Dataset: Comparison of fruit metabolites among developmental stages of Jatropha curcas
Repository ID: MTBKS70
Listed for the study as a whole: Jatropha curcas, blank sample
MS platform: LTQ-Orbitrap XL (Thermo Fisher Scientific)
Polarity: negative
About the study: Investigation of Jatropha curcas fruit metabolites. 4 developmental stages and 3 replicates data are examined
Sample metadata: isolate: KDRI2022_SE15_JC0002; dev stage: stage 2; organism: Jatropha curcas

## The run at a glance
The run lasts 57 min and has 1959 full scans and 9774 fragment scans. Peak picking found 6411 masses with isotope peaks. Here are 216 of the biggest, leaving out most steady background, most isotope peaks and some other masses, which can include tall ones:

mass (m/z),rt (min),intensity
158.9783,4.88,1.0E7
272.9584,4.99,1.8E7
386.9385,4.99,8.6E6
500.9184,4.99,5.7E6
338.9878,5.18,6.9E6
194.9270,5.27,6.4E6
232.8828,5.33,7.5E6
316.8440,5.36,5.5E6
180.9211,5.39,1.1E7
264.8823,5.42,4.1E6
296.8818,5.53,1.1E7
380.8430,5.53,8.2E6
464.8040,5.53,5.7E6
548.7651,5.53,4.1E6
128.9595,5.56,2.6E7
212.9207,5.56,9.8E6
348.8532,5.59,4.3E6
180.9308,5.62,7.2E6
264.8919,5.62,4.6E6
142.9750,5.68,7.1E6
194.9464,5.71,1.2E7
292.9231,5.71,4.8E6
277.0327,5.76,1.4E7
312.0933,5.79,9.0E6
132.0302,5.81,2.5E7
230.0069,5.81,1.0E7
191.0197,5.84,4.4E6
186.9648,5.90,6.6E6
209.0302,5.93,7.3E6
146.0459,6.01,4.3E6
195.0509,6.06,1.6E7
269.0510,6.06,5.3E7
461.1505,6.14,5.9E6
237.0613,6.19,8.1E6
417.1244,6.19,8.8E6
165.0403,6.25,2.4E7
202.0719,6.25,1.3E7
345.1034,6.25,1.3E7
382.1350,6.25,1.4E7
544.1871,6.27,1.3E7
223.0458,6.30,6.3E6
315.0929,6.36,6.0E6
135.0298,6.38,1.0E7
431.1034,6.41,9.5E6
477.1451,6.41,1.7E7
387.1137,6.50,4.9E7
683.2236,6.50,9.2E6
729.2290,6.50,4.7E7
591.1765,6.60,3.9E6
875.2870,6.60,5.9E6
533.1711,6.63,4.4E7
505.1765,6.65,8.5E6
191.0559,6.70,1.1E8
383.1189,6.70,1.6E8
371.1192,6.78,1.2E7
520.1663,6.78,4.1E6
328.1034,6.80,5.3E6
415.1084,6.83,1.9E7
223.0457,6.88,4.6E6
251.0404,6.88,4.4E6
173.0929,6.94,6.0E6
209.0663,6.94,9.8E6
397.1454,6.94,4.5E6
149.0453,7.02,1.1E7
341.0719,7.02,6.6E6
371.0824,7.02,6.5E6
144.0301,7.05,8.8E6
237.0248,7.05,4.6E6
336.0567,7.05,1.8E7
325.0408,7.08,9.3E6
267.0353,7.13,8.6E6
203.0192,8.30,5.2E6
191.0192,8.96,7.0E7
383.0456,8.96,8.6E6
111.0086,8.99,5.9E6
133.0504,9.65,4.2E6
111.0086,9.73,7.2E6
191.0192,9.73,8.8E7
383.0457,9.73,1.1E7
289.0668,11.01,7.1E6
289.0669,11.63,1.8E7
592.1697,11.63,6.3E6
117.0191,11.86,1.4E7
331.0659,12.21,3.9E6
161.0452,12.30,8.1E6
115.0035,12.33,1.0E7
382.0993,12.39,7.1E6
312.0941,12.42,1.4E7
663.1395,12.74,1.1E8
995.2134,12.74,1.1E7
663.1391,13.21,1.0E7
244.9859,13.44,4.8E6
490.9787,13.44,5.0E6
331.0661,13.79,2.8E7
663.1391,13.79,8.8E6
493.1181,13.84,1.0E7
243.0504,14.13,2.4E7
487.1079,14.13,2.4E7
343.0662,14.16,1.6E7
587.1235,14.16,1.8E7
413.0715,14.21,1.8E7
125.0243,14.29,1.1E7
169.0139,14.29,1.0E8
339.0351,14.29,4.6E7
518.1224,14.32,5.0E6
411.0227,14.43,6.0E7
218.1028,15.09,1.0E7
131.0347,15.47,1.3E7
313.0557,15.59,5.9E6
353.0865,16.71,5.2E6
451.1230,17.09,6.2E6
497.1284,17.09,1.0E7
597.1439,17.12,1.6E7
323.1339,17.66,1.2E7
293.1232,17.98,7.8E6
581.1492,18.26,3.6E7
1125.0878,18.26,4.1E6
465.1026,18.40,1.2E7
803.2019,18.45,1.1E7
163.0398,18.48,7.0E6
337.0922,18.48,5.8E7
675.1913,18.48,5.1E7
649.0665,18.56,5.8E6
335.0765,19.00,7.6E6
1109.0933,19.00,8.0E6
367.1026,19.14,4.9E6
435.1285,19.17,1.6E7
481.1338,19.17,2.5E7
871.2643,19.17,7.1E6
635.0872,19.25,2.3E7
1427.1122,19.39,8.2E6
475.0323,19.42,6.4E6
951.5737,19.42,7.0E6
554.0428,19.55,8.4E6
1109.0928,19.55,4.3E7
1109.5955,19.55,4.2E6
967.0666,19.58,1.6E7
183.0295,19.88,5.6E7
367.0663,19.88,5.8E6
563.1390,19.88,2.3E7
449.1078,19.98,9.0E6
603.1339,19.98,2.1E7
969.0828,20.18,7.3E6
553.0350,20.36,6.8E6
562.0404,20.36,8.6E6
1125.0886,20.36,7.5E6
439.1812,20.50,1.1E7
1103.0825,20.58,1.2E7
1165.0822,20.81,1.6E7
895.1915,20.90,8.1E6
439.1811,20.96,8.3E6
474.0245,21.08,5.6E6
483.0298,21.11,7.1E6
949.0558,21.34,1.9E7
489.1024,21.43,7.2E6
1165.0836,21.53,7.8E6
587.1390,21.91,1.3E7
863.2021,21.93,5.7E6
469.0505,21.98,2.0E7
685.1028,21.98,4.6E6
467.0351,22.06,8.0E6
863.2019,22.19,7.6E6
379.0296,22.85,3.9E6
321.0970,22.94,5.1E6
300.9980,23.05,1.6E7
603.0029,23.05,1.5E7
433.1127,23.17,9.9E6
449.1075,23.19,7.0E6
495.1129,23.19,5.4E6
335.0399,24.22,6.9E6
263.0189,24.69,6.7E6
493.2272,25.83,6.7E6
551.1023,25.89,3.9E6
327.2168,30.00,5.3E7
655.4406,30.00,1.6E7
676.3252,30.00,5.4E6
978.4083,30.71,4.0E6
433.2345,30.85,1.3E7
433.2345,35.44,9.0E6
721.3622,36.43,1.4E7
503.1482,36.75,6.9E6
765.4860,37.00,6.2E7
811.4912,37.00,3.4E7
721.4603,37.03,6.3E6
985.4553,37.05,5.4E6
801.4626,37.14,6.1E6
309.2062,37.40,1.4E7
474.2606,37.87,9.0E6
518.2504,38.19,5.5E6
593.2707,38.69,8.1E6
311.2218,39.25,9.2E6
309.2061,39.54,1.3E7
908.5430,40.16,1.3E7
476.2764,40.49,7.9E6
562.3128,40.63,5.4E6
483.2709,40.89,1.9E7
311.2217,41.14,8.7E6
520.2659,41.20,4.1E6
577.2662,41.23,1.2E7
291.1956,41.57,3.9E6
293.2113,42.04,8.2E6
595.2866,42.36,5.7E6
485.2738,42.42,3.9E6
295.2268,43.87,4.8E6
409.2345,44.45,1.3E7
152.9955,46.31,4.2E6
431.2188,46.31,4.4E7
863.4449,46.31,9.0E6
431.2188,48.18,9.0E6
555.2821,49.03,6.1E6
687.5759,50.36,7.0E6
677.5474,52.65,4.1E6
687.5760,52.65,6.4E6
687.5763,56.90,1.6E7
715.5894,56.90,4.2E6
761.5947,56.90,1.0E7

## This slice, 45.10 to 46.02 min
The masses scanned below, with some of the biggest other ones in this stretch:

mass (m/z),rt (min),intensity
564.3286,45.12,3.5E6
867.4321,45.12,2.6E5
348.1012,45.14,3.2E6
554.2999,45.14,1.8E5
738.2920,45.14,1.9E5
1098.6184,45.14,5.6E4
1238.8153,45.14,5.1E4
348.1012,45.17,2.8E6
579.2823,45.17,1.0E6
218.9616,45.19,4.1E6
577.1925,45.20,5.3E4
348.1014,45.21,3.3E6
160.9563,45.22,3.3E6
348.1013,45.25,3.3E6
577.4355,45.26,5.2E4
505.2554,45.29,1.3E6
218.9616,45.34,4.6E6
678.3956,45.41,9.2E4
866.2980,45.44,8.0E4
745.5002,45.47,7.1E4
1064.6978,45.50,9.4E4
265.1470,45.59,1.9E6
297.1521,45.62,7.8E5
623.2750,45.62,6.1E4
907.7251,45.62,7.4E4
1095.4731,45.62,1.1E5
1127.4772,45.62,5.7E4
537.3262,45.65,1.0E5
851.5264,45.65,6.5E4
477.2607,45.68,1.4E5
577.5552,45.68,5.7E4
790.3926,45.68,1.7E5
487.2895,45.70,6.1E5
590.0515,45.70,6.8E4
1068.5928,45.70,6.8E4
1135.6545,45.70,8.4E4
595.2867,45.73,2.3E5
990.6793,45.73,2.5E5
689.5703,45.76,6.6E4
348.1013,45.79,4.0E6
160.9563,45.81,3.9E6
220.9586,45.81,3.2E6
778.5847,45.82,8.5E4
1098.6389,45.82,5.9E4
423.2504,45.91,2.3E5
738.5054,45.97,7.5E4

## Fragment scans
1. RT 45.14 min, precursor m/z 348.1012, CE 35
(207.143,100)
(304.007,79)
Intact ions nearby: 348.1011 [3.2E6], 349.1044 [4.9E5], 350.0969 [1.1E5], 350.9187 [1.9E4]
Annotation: Best ion formula, uncertain: C16H18N3O4S-. This scan alone may not settle the call. Much of the strong signal is not assigned to this ion.

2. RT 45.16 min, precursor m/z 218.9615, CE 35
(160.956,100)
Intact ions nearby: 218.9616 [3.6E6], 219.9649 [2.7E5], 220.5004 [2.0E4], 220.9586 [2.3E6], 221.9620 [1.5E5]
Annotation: Ion formula C8H5Cl2O3-; adduct and structure open. Class: Benzene and substituted derivatives. This scan alone may not settle the call.

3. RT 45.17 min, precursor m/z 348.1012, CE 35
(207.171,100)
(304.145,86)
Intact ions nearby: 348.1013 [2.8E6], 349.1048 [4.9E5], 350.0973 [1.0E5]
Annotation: Best ion formula, uncertain: C16H18N3O4S-. This scan alone may not settle the call. Much of the strong signal is not assigned to this ion.

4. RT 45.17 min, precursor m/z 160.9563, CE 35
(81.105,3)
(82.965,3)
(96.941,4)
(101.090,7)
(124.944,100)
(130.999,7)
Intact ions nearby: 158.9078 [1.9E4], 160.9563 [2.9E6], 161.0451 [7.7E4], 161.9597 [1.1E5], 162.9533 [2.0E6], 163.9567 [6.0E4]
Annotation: Best ion formula, uncertain: C6H3Cl2O-. This scan alone may not settle the call. Much of the strong signal is not assigned to this ion.

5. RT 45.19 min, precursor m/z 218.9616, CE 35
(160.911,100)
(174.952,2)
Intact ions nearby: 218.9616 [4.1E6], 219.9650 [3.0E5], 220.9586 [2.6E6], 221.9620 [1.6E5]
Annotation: Best ion formula, uncertain: C8H5Cl2O3-. This scan alone may not settle the call. Much of the strong signal is not assigned to this ion.

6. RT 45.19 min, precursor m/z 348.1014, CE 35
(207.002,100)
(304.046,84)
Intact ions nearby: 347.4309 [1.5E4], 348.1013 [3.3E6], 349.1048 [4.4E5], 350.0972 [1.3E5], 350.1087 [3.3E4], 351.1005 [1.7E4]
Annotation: Best ion formula, uncertain: C16H18N3O4S-. This scan alone may not settle the call. Much of the strong signal is not assigned to this ion.

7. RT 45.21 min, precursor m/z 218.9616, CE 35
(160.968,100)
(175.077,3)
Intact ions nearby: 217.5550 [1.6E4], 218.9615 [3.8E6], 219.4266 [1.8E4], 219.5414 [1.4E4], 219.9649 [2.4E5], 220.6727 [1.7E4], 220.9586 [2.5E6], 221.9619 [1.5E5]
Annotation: Best ion formula, uncertain: C8H5Cl2O3-. Much of the strong signal is not assigned to this ion.

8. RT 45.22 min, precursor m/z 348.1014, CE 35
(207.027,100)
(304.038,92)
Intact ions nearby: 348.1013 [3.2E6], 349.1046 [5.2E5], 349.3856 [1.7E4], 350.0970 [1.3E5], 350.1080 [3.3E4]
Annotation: [M-H]- of C16H19N3O4S; a weak lead is Ampicillin, CC1(C)SC2C(NC(=O)C(N)c3ccccc3)C(=O)N2C1C(=O)O or something close to it. This scan alone may not settle the call.

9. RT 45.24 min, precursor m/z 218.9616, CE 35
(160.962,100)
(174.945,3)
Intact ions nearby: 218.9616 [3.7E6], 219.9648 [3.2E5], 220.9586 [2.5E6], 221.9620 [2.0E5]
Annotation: Ion formula C8H5Cl2O3-; adduct and structure open. Much of the strong signal is not assigned to this ion.

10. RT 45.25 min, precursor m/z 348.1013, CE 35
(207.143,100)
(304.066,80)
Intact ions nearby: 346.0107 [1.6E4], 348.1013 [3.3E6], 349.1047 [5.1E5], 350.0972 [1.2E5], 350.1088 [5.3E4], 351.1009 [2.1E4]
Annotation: Best ion formula, uncertain: C16H18N3O4S-. This scan alone may not settle the call. Much of the strong signal is not assigned to this ion.

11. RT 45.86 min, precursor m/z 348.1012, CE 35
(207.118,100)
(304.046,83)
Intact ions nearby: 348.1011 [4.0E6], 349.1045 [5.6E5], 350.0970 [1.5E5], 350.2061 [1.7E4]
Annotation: Best ion formula, uncertain: C16H18N3O4S-. This scan alone may not settle the call. Much of the strong signal is not assigned to this ion.

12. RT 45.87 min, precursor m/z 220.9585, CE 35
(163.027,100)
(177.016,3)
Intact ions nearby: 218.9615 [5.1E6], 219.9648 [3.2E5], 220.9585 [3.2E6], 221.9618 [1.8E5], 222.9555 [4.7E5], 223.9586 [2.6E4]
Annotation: Best ion formula, uncertain: C8H5Cl2O3-. What was isolated is the M+2 isotope of that ion.

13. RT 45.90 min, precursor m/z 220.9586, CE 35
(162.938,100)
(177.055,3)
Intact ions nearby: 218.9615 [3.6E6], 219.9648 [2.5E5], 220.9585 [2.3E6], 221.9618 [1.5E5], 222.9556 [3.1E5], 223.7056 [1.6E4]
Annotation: Ion formula C8H5Cl2O3-; adduct and structure open. What was isolated is the M+2 isotope of that ion.

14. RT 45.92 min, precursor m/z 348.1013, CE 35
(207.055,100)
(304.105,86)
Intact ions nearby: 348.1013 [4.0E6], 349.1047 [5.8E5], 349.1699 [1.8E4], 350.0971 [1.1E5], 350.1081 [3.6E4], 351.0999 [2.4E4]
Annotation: Likely Ampicillin, CC1(C)SC2C(NC(=O)C(N)c3ccccc3)C(=O)N2C1C(=O)O or a close isomer (C16H19N3O4S, [M-H]-).

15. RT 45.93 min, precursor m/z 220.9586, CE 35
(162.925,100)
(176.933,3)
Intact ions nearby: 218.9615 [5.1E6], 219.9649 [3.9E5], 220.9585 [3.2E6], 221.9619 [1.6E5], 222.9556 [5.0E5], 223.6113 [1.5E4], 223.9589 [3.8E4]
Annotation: Best ion formula, uncertain: C8H5Cl2O3-. What was isolated is the M+2 isotope of that ion.

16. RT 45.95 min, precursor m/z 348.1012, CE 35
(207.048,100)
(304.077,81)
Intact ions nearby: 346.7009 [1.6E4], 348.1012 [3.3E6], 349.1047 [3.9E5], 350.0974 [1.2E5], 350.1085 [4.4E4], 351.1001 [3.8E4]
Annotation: [M-H]- of C16H19N3O4S; a weak lead is Ampicillin, CC1(C)SC2C(NC(=O)C(N)c3ccccc3)C(=O)N2C1C(=O)O or something close to it. This scan alone may not settle the call.

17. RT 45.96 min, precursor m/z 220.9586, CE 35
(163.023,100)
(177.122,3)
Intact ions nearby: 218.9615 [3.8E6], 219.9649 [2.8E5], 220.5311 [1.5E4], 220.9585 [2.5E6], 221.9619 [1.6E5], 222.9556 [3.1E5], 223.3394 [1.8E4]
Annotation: Best ion formula, uncertain: C8H5Cl2O3-. What was isolated is the M+2 isotope of that ion.

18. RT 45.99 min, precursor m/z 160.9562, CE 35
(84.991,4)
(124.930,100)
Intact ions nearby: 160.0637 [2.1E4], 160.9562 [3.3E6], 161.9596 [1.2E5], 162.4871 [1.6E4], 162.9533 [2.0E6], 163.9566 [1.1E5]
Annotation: Likely inorganic or metal-containing ion.

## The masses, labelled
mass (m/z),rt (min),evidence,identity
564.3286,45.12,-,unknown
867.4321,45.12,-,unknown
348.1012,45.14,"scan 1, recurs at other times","tentatively C16H18N3O4S- (the spectrum may be mixed) (perhaps background, or a peak's tail)"
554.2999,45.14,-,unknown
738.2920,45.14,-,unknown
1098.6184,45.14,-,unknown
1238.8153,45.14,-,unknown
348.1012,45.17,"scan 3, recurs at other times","tentatively C16H18N3O4S- (the spectrum may be mixed) (perhaps background, or a peak's tail)"
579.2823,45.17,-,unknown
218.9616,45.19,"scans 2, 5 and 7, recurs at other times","probably C8H5Cl2O3- (perhaps background, or a peak's tail)"
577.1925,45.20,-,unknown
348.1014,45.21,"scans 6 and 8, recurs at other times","tentatively Ampicillin or an isomer, C16H19N3O4S [M-H]- (perhaps background, or a peak's tail)"
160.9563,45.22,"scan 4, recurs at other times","tentatively C6H3Cl2O- (the spectrum may be mixed) (perhaps background, or a peak's tail)"
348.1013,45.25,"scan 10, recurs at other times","tentatively C16H18N3O4S- (the spectrum may be mixed) (perhaps background, or a peak's tail)"
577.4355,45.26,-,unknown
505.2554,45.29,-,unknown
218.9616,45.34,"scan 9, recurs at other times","probably C8H5Cl2O3- (the spectrum may be mixed) (perhaps background, or a peak's tail)"
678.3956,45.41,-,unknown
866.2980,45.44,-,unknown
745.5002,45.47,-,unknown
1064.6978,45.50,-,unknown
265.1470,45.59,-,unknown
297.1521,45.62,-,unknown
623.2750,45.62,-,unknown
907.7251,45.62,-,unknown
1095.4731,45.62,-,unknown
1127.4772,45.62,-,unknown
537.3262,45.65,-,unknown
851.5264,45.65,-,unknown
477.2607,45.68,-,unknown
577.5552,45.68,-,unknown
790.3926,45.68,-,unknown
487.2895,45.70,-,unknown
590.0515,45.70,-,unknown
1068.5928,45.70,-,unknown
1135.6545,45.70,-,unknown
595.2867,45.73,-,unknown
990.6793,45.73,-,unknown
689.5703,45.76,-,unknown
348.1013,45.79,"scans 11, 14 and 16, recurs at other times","likely Ampicillin or an isomer, C16H19N3O4S [M-H]- (perhaps background, or a peak's tail)"
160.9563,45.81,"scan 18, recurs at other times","probably an inorganic or metal-containing ion (perhaps background, or a peak's tail)"
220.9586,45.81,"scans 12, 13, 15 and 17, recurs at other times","perhaps an isotope peak of C8H5Cl2O3- (perhaps background, or a peak's tail)"
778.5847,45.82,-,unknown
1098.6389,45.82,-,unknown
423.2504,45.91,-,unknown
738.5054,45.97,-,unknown